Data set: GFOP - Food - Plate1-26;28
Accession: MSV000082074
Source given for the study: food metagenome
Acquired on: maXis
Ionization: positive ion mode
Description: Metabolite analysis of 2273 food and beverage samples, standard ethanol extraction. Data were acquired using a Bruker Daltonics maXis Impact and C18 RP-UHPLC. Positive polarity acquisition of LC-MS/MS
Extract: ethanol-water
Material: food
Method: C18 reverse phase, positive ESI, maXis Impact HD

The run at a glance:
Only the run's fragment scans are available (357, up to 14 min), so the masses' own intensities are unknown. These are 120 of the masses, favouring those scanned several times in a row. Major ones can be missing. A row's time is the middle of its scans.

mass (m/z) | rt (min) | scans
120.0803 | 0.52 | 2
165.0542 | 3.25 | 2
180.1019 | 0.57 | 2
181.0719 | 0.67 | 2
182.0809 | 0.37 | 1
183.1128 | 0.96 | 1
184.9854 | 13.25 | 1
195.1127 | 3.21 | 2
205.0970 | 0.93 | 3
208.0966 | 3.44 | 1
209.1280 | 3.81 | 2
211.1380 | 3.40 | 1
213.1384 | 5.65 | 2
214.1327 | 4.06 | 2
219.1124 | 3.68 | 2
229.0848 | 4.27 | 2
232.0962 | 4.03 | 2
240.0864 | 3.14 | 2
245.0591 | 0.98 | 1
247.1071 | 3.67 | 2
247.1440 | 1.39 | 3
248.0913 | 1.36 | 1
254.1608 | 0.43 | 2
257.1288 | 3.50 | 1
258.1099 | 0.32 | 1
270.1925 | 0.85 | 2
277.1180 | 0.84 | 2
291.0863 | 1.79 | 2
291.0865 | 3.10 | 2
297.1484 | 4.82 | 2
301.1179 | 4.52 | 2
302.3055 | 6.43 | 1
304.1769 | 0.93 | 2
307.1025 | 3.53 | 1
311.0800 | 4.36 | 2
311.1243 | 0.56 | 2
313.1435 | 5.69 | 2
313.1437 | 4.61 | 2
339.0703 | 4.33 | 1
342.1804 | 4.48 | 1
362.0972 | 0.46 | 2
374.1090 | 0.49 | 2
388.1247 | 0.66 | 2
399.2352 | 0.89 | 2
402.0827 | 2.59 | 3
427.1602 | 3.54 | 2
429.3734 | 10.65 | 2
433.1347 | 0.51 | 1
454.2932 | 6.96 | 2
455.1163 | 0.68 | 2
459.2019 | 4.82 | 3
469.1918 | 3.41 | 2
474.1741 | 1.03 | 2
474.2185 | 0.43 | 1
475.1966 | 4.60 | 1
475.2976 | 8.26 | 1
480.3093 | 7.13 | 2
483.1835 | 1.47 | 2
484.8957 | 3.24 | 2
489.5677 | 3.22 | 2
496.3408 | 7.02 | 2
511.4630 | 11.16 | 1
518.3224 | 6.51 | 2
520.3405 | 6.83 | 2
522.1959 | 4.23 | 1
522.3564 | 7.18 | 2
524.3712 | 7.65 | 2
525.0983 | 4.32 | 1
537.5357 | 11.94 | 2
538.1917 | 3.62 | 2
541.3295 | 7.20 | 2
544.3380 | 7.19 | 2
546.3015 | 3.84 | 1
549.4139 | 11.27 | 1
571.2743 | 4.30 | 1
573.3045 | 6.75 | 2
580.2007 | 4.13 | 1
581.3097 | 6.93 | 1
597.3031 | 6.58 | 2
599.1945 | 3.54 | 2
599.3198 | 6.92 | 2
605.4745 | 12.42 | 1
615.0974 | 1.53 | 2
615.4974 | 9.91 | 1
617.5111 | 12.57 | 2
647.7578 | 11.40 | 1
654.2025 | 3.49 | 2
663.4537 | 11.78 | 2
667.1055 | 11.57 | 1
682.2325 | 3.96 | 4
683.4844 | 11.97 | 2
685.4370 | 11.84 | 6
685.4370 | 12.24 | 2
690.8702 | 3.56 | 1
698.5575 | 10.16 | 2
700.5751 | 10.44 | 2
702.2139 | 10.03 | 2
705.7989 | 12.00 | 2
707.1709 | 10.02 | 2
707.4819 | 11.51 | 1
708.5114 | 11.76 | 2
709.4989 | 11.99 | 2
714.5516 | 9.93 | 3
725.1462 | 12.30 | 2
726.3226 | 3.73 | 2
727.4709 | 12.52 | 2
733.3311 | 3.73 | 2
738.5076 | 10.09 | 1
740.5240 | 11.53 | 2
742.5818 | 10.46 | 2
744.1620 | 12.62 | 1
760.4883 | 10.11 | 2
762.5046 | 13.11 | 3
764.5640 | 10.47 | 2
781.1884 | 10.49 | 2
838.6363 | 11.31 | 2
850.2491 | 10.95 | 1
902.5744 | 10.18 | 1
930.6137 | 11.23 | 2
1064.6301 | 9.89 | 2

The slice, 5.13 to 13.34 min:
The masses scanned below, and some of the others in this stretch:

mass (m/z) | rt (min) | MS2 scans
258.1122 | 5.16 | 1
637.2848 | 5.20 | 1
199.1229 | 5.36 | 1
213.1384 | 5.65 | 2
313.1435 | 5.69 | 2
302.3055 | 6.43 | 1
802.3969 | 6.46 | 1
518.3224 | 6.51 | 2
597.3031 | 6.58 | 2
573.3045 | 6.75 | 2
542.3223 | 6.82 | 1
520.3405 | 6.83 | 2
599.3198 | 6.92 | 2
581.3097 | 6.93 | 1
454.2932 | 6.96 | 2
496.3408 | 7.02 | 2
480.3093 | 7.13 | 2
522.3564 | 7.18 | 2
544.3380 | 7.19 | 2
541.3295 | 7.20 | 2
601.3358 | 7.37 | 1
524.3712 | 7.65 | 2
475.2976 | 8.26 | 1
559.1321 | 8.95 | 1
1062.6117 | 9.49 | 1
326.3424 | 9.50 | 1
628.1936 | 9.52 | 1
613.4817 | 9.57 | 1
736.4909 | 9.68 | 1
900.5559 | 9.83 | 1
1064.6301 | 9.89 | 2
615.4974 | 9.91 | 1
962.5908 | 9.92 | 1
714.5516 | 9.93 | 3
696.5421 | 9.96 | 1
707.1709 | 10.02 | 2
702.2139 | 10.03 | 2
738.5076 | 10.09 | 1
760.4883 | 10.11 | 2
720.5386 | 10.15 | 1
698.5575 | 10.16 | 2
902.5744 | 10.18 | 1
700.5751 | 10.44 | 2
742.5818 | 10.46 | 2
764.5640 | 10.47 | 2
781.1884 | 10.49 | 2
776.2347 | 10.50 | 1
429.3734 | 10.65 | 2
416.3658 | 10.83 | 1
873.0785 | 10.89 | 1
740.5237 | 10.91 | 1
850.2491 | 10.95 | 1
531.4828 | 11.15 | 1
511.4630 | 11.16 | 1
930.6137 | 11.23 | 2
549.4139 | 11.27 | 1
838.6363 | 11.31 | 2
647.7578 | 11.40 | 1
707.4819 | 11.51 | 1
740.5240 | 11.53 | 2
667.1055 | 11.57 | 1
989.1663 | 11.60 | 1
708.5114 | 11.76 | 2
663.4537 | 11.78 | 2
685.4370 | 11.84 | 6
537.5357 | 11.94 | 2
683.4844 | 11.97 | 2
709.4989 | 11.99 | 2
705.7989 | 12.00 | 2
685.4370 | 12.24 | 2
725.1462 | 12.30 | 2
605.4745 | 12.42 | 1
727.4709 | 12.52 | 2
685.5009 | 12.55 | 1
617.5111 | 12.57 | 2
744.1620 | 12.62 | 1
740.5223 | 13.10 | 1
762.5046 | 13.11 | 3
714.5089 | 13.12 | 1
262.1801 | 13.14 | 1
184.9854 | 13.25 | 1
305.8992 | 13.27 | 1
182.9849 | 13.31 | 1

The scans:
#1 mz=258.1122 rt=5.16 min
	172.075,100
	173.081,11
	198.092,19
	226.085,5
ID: Ion formula probably C15H16NO3+.
Peaks:
226.085 C14H12NO2+
172.075 C11H10NO+

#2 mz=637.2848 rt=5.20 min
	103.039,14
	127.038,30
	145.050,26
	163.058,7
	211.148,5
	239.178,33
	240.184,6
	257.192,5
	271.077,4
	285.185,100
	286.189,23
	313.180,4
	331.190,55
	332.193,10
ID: Ion formula C32H45O13+; adduct and structure open.
Peaks:
331.190 C20H27O4+
313.180 C20H25O3+
285.185 C19H25O2+
239.178 C18H23+
211.148 C16H19+
145.050 C6H9O4+
127.038 C6H7O3+
103.039 C4H7O3+

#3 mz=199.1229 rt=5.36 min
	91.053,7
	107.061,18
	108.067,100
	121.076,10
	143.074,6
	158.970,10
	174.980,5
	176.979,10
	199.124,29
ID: Likely formula C13H14N2 ([M+H]+, ion C13H15N2+).
Peaks:
199.124 C13H15N2+ (precursor)
121.076 C7H9N2+
108.067 C6H8N2+•
91.053 C7H7+

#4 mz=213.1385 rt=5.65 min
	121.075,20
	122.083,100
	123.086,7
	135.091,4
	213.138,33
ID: Likely formula C14H16N2 ([M+H]+, ion C14H17N2+).
Chance of each structure for C14H16N2 [M+H]+:
3,5-dimethyl-2-(2-phenylethyl)pyrazine, Cc1cnc(CCc2ccccc2)c(C)n1, p=0.09
2,5-dimethyl-3-(2-phenylethyl)pyrazine, Cc1cnc(C)c(CCc2ccccc2)n1 (in silico), p=0.03
not listed, p=0.88
Peaks:
213.138 C14H17N2+ (precursor)
122.083 C7H10N2+•
121.075 C7H9N2+

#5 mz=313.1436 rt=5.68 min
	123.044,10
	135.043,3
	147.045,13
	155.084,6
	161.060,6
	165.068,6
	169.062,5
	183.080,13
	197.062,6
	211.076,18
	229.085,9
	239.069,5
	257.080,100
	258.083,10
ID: Tentatively CC(C)=CCc1c(O)cc(C=Cc2ccc(O)c(O)c2)cc1O or a related isomer (C19H20O4, [M+H]+).
Chance of each structure for C19H20O4 [M+H]+:
CC(C)=CCc1c(O)cc(C=Cc2ccc(O)c(O)c2)cc1O, p=0.35
4'-Prenyloxyresveratrol, CC(C)=CCc1c(O)cc(C=Cc2ccc(O)cc2O)cc1O, p=0.05
CC(C)=CCc1c(O)cc(O)cc1C=Cc1ccc(O)c(O)c1, p=0.04
not listed, p=0.56
Peaks:
257.080 C15H13O4+
239.069 C15H11O3+
229.085 C14H13O3+
211.076 C14H11O2+
183.080 C13H11O+
161.060 C10H9O2+
155.084 C12H11+
123.044 C7H7O2+

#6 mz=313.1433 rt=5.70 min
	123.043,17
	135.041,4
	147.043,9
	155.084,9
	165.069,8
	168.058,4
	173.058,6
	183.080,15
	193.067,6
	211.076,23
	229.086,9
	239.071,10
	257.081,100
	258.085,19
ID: Tentatively CC(C)=CCc1c(O)cc(C=Cc2ccc(O)c(O)c2)cc1O or a related isomer (C19H20O4, [M+H]+).
Chance of each structure for C19H20O4 [M+H]+:
CC(C)=CCc1c(O)cc(C=Cc2ccc(O)c(O)c2)cc1O, p=0.35
4'-Prenyloxyresveratrol, CC(C)=CCc1c(O)cc(C=Cc2ccc(O)cc2O)cc1O, p=0.05
CC(C)=CCc1c(O)cc(O)cc1C=Cc1ccc(O)c(O)c1, p=0.04
not listed, p=0.56
Peaks:
257.081 C15H13O4+
229.086 C14H13O3+
211.076 C14H11O2+
183.080 C13H11O+
173.058 C11H9O2+
165.069 C13H9+
155.084 C12H11+
147.043 C9H7O2+
123.043 C7H7O2+

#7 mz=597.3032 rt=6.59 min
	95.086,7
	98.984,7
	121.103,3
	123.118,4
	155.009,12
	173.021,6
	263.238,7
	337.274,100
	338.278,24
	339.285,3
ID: Tentatively the lipid LPI 18:2 (C27H49O12P, [M+H]+).
Peaks:
337.274 C21H37O3+
263.238 C18H31O+
173.021 C3H10O6P+
155.009 C3H8O5P+
98.984 H4O4P+
95.086 C7H11+

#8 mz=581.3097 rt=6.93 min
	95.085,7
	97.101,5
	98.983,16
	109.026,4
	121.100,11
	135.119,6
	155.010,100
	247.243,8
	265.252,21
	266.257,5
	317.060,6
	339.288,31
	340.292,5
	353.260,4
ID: Tentatively the lipid LPI 18:1 (C27H51O12P, [M+H-H2O]+).
Peaks:
339.288 C21H39O3+
265.252 C18H33O+
247.243 C18H31+
155.010 C3H8O5P+
121.100 C9H13+
98.983 H4O4P+
97.101 C7H13+
95.085 C7H11+

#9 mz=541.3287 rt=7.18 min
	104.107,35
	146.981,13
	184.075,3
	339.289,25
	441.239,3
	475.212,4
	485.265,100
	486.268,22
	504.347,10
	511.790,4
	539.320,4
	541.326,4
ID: Precursor loses C4H8 to 485.265. Small ions: 104.107 C5H14NO+. Formula: undetermined. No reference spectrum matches.

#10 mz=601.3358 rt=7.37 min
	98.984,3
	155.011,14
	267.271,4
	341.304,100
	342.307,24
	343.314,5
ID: Likely the lipid LPI 18:0 (C27H53O12P, [M+H]+).
Peaks:
341.304 C21H41O3+
155.011 C3H8O5P+

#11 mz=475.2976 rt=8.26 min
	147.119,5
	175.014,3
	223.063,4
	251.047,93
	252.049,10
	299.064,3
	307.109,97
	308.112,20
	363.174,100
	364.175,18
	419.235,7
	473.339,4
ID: Likely formula C28H43O4P ([M+H]+, ion C28H44O4P+).

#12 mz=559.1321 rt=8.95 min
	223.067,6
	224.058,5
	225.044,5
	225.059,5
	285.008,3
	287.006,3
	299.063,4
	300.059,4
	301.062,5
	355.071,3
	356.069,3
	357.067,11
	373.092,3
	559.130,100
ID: Reads as siloxane background ion. A better scan would help confirm this.

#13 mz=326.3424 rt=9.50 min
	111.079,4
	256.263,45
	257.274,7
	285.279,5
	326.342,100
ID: Likely amylamine-C16:0, CCCCCCCCCCCCCCCC(=O)NCCCCC or a close isomer (C21H43NO, [M+H]+).
Chance of each structure for C21H43NO [M+H]+:
amylamine-C16:0, CCCCCCCCCCCCCCCC(=O)NCCCCC, p=0.07
CCCCCCCCCCCCCCCC(=O)NCC(C)CC (in silico), p=0.05
N-(3-methylbutyl)hexadecanamide, CCCCCCCCCCCCCCCC(=O)NCCC(C)C, p=0.04
not listed, p=0.84
Peaks:
326.342 C21H44NO+ (precursor)
256.263 C16H34NO+

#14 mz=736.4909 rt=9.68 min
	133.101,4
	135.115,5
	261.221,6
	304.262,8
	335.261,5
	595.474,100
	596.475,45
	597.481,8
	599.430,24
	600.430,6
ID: Level 3: PE 36:6 | C41H70NO8P | [M+H]+. Only the total of carbons and double bonds is known.
Peaks:
595.474 C39H63O4+
304.262 C20H34NO+
261.221 C18H29O+
135.115 C10H15+

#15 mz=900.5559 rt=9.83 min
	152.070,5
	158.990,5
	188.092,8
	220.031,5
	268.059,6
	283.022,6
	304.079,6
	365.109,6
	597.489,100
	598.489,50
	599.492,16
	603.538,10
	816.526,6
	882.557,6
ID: Likely formula C47H82NO13P ([M+H]+, ion C47H83NO13P+). Class: Glycerophospholipids.
Peaks:
598.489 C39H66O4+•
597.489 C39H65O4+
268.059 C15H10NO4+
188.092 C8H14NO4+
152.070 C8H10NO2+

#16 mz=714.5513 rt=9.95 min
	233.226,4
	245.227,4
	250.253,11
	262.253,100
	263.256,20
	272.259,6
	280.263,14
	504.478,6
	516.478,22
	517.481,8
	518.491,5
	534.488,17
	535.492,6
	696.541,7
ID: Tentatively the lipid HexCer 34:2;O3 (C40H75NO9, [M+H]+).
Peaks:
696.541 C40H74NO8+
534.488 C34H64NO3+
518.491 C34H64NO2+
516.478 C34H62NO2+
504.478 C33H62NO2+
280.263 C18H34NO+
272.259 C16H34NO2+
262.253 C18H32N+
250.253 C17H32N+
245.227 C18H29+

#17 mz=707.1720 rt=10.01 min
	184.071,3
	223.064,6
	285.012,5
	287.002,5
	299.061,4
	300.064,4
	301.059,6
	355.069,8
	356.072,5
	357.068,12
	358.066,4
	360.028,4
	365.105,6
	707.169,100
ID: Reads as siloxane background ion. A better scan would help confirm this.

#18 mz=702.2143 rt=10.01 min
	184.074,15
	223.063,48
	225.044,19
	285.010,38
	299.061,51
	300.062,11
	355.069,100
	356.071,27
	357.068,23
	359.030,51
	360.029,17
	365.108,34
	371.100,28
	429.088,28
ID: Reads as siloxane background ion.

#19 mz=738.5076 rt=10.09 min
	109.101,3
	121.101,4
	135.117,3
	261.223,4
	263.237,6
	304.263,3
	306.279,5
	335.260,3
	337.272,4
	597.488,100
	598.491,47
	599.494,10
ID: Lipid: PE 36:5 (C41H72NO8P, [M+H]+). Only the total of carbons and double bonds is known.
Peaks:
597.488 C39H65O4+
337.272 C21H37O3+
306.279 C20H36NO+
263.237 C18H31O+

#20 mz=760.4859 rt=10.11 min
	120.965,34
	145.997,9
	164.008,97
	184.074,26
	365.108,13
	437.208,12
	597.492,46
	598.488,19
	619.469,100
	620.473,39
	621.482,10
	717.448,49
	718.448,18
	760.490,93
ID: Appears at about the same time as scan 19, and the two masses fit one molecule, C41H72NO8P, as [M+H]+ there and [M+Na]+ here. That would make the ion C41H72NNaO8P+.
Peaks:
760.490 C41H72NNaO8P+ (precursor)
718.448 C39H68NaO8P+•
717.448 C39H67NaO8P+
164.008 C2H8NNaO4P+
145.997 C2H6NNaO3P+

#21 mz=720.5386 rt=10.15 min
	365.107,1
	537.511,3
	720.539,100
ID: [M+Na]+ of HexCer 34:2;O2, C40H75NO8. This ion alone may not settle the call.

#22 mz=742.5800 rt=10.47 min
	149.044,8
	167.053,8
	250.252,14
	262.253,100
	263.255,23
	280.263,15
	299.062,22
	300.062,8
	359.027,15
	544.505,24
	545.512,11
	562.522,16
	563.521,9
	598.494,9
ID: Likely formula C42H79NO9 ([M+H]+, ion C42H80NO9+). Class: Sphingolipids.
Peaks:
545.512 C33H69O5+
544.505 C36H66NO2+
280.263 C18H34NO+
262.253 C18H32N+
250.252 C17H32N+
149.044 C5H9O5+

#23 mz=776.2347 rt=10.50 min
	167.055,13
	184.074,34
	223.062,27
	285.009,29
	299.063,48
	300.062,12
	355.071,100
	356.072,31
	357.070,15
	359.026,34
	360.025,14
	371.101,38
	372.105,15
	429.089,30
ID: Reads as siloxane background ion.

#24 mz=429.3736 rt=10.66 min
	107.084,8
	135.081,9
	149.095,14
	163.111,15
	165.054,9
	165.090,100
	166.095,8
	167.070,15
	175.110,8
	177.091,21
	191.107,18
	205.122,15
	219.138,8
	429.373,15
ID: Ion formula probably C29H49O2+.
Peaks:
429.373 C29H49O2+ (precursor)
219.138 C14H19O2+
205.122 C13H17O2+
191.107 C12H15O2+
177.091 C11H13O2+
175.110 C12H15O+
165.090 C10H13O2+
163.111 C11H15O+
149.095 C10H13O+

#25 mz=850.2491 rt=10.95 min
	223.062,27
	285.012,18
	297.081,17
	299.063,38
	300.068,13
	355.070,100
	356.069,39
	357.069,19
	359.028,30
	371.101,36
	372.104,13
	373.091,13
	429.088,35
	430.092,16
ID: Reads as siloxane background ion.

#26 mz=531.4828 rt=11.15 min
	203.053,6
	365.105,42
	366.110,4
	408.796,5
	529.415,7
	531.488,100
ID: Ion formula probably C32H64N2NaO2+. This ion alone may not settle the call.

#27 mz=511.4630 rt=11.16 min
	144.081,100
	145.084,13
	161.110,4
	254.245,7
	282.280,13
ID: Putatively tryptamine-C24:0 (C34H58N2O, [M+H]+): C(CCCCCCCCCC)CCCCCCCCCCCCC(=O)NCCc1c[nH]c2ccccc12 The spectrum does not place double bonds or branches. (Indoles and derivatives).
Peaks:
144.081 C10H10N+

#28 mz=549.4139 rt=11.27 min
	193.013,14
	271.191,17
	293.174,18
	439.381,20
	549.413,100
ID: Ion formula probably C31H58NaO6+.
Peaks:
549.413 C31H58NaO6+ (precursor)
293.174 C17H25O4+
271.191 C15H27O4+

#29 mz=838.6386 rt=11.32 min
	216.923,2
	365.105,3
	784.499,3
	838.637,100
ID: Ion formula C46H89NNaO10+; adduct and structure open. This ion alone may not settle the call.

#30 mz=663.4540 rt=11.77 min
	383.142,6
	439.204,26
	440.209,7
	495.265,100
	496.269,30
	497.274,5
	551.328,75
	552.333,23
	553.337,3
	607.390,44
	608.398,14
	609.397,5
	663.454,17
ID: Neutral formula C42H63O4P ([M+H]+); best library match Tris(2,4-di-tert-butylphenyl)phosphate, SMILES CC(C)(C)c1ccc(OP(=O)(Oc2ccc(C(C)(C)C)cc2C(C)(C)C)Oc2ccc(C(C)(C)C)cc2C(C)(C)C)c(C(C)(C)C)c1. Regioisomers cannot be ruled out by MS2. Compound class: Organic acids and derivatives / Organic phosphoric acids and derivatives.
Peaks:
663.454 C42H64O4P+ (precursor)
608.398 C38H57O4P+•
607.390 C38H56O4P+
551.328 C34H48O4P+
495.265 C30H40O4P+
439.204 C26H32O4P+

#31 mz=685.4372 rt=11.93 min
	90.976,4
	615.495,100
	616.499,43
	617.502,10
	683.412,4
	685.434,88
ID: Appears at about the same time as scan 30, and together they fit one molecule, C42H63O4P, as [M+H]+ there and [M+Na]+ here. So this ion is probably C42H63NaO4P+.

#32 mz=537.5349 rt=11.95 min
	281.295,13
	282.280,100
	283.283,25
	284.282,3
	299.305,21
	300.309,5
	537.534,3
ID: Tentatively N-[2-(hexadecanoylamino)ethyl]hexadecanamide, CCCCCCCCCCCCCCCC(=O)NCCNC(=O)CCCCCCCCCCCCCCC or a related isomer (C34H68N2O2, [M+H]+). Class: Fatty Acyls.
Peaks:
537.534 C34H69N2O2+ (precursor)
299.305 C18H39N2O+
282.280 C18H36NO+
281.295 C18H37N2+

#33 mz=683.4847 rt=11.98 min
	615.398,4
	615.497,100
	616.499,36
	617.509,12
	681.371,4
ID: Ranked ion formulas (unconfirmed): C46H67O2S+, score 0.14. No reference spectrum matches.

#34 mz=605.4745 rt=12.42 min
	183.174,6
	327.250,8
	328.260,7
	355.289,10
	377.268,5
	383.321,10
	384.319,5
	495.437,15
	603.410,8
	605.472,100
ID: Ion formula probably C35H66NaO6+.

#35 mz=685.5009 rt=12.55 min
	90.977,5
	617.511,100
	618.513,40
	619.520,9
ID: Ranked ion formulas (unconfirmed): C46H69O2S+, score 0.12. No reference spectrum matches.

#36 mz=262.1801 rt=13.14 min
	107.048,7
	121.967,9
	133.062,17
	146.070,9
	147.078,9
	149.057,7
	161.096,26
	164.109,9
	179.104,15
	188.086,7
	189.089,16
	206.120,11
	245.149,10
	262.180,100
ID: Ion formula probably C16H24NO2+. This spectrum alone may not be enough to confirm it.

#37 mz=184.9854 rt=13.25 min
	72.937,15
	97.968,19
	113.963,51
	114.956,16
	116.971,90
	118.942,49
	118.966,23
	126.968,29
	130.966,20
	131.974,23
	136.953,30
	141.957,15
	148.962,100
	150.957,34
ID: Reads as inorganic or metal-containing ion.

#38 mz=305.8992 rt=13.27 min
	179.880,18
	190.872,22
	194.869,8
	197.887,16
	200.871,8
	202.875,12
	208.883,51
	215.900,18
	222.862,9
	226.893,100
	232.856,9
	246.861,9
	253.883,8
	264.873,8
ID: Reads as inorganic or metal-containing ion.

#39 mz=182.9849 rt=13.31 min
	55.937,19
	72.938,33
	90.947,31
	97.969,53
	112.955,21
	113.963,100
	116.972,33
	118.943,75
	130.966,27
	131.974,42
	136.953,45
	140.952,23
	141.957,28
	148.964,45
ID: Reads as inorganic or metal-containing ion.

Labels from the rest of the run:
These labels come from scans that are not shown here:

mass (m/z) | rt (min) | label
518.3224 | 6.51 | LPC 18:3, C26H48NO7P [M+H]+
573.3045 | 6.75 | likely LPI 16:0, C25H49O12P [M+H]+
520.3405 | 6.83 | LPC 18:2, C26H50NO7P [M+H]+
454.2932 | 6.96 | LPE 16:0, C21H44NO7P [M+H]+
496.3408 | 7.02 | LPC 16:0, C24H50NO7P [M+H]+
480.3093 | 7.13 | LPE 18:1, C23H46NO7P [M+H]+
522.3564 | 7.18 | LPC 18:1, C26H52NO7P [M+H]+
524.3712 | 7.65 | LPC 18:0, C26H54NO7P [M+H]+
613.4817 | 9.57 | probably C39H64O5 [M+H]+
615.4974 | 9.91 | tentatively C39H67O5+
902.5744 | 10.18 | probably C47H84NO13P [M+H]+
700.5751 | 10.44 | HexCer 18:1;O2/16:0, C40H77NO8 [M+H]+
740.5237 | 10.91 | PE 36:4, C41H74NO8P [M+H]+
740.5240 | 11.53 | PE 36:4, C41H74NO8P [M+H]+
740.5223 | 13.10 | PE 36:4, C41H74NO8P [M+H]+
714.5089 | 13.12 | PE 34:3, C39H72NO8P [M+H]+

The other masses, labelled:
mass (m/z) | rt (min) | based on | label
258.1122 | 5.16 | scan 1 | tentatively C15H16NO3+
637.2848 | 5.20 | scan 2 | C32H45O13+
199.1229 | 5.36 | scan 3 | probably C13H14N2 [M+H]+
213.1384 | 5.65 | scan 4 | probably C14H16N2 [M+H]+
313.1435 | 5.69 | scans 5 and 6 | tentatively CC(C)=CCc1c(O)cc(C=Cc2ccc(O)c(O)c2)cc1O or an isomer, C19H20O4 [M+H]+
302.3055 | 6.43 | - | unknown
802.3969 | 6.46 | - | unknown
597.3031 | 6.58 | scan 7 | tentatively LPI 18:2, C27H49O12P [M+H]+
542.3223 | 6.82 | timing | probably [M+Na]+ of the molecule that gives 520.3405 (LPC 18:2)
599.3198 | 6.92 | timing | probably [M+H]+ of the molecule that gives 581.3097 (tentatively LPI 18:1)
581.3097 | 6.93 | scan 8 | tentatively LPI 18:1, C27H51O12P [M+H-H2O]+
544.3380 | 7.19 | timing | probably [M+Na]+ of the molecule that gives 522.3564 (LPC 18:1)
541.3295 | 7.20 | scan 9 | unknown
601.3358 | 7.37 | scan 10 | likely LPI 18:0, C27H53O12P [M+H]+
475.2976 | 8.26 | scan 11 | probably C28H43O4P [M+H]+
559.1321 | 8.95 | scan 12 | probably a siloxane background ion
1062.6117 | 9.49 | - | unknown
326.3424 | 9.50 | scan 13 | likely amylamine-C16:0 or an isomer, C21H43NO [M+H]+, usually a lab contaminant
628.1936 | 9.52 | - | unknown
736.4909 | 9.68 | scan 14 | PE 36:6, C41H70NO8P [M+H]+
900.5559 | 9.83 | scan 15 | probably C47H82NO13P [M+H]+
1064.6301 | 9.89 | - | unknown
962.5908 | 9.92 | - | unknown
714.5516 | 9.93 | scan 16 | tentatively HexCer 34:2;O3, C40H75NO9 [M+H]+
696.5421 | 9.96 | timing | probably [M+H-H2O]+ of the molecule that gives 714.5516 (tentatively HexCer 34:2;O3)
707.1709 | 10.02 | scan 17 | probably a siloxane background ion
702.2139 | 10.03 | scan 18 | probably a siloxane background ion
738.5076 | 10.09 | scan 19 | PE 36:5, C41H72NO8P [M+H]+
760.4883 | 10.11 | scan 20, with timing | probably [M+Na]+ of the molecule that gives 738.5076 (PE 36:5)
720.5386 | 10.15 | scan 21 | likely HexCer 34:2;O2, C40H75NO8 [M+Na]+
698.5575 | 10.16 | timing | probably [M+H]+ of the molecule that gives 720.5386 (likely HexCer 34:2;O2)
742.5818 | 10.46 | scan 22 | probably C42H79NO9 [M+H]+
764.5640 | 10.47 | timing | probably [M+Na]+ of the molecule that gives 742.5818 (C42H79NO9)
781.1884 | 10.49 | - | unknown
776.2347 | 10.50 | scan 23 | probably a siloxane background ion
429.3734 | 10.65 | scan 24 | tentatively C29H49O2+
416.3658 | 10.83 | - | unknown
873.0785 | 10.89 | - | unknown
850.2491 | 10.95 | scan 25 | probably a siloxane background ion
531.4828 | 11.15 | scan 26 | tentatively C32H64N2NaO2+
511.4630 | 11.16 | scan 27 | putatively tryptamine-C24:0 or an isomer, C34H58N2O [M+H]+
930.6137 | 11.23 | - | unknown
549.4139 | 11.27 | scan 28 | tentatively C31H58NaO6+
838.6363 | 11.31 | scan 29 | probably C46H89NNaO10+
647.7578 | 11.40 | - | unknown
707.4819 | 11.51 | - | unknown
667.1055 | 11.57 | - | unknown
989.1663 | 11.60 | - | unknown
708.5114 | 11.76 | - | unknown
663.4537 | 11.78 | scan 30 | putatively Tris(2,4-di-tert-butylphenyl)phosphate, C42H63O4P [M+H]+, usually a lab contaminant
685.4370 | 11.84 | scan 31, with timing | probably [M+Na]+ of the molecule that gives 663.4537 (putatively Tris(2,4-di-tert-butylphenyl)phosphate), usually a lab contaminant
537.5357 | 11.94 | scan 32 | tentatively N-[2-(hexadecanoylamino)ethyl]hexadecanamide or an isomer, C34H68N2O2 [M+H]+, usually a lab contaminant
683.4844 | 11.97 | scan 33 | unknown
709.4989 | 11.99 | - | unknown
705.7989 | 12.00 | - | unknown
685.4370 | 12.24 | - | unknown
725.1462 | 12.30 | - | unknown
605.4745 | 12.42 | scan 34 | tentatively C35H66NaO6+
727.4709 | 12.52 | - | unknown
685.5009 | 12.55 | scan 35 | unknown
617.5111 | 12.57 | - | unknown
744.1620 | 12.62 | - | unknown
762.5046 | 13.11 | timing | probably [M+Na]+ of the molecule that gives 740.5223 (PE 36:4)
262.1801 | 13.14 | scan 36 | tentatively C16H24NO2+
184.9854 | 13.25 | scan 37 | probably an inorganic or metal-containing ion
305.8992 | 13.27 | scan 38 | probably an inorganic or metal-containing ion
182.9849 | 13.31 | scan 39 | probably an inorganic or metal-containing ion

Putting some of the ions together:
- At 6.83 min, 2 masses probably come from one molecule, LPC 18:2 (C26H50NO7P): 520.3405 [M+H]+ and 542.3223 [M+Na]+.
- At 6.93 min, 2 masses probably come from one molecule, tentatively LPI 18:1 (C27H51O12P): 581.3097 [M+H-H2O]+ and 599.3198 [M+H]+.
- At 7.18 min, 2 masses probably come from one molecule, LPC 18:1 (C26H52NO7P): 522.3564 [M+H]+ and 544.3380 [M+Na]+.
- At 9.93 min, 2 masses probably come from one molecule, tentatively HexCer 34:2;O3 (C40H75NO9): 714.5516 [M+H]+ and 696.5421 [M+H-H2O]+.
- At 10.09 min, 2 masses probably come from one molecule, PE 36:5 (C41H72NO8P): 738.5076 [M+H]+ and 760.4883 [M+Na]+.
- At 10.15 min, 2 masses probably come from one molecule, likely HexCer 34:2;O2 (C40H75NO8): 720.5386 [M+Na]+ and 698.5575 [M+H]+.
- At 10.46 min, 2 masses probably come from one molecule, C42H79NO9: 742.5818 [M+H]+ and 764.5640 [M+Na]+.
- At 11.78 min, 2 masses probably come from one molecule, putatively Tris(2,4-di-tert-butylphenyl)phosphate (C42H63O4P), usually a lab contaminant: 663.4537 [M+H]+ and 685.4370 [M+Na]+.
- At 13.10 min, 2 masses probably come from one molecule, PE 36:4 (C41H74NO8P): 740.5223 [M+H]+ and 762.5046 [M+Na]+.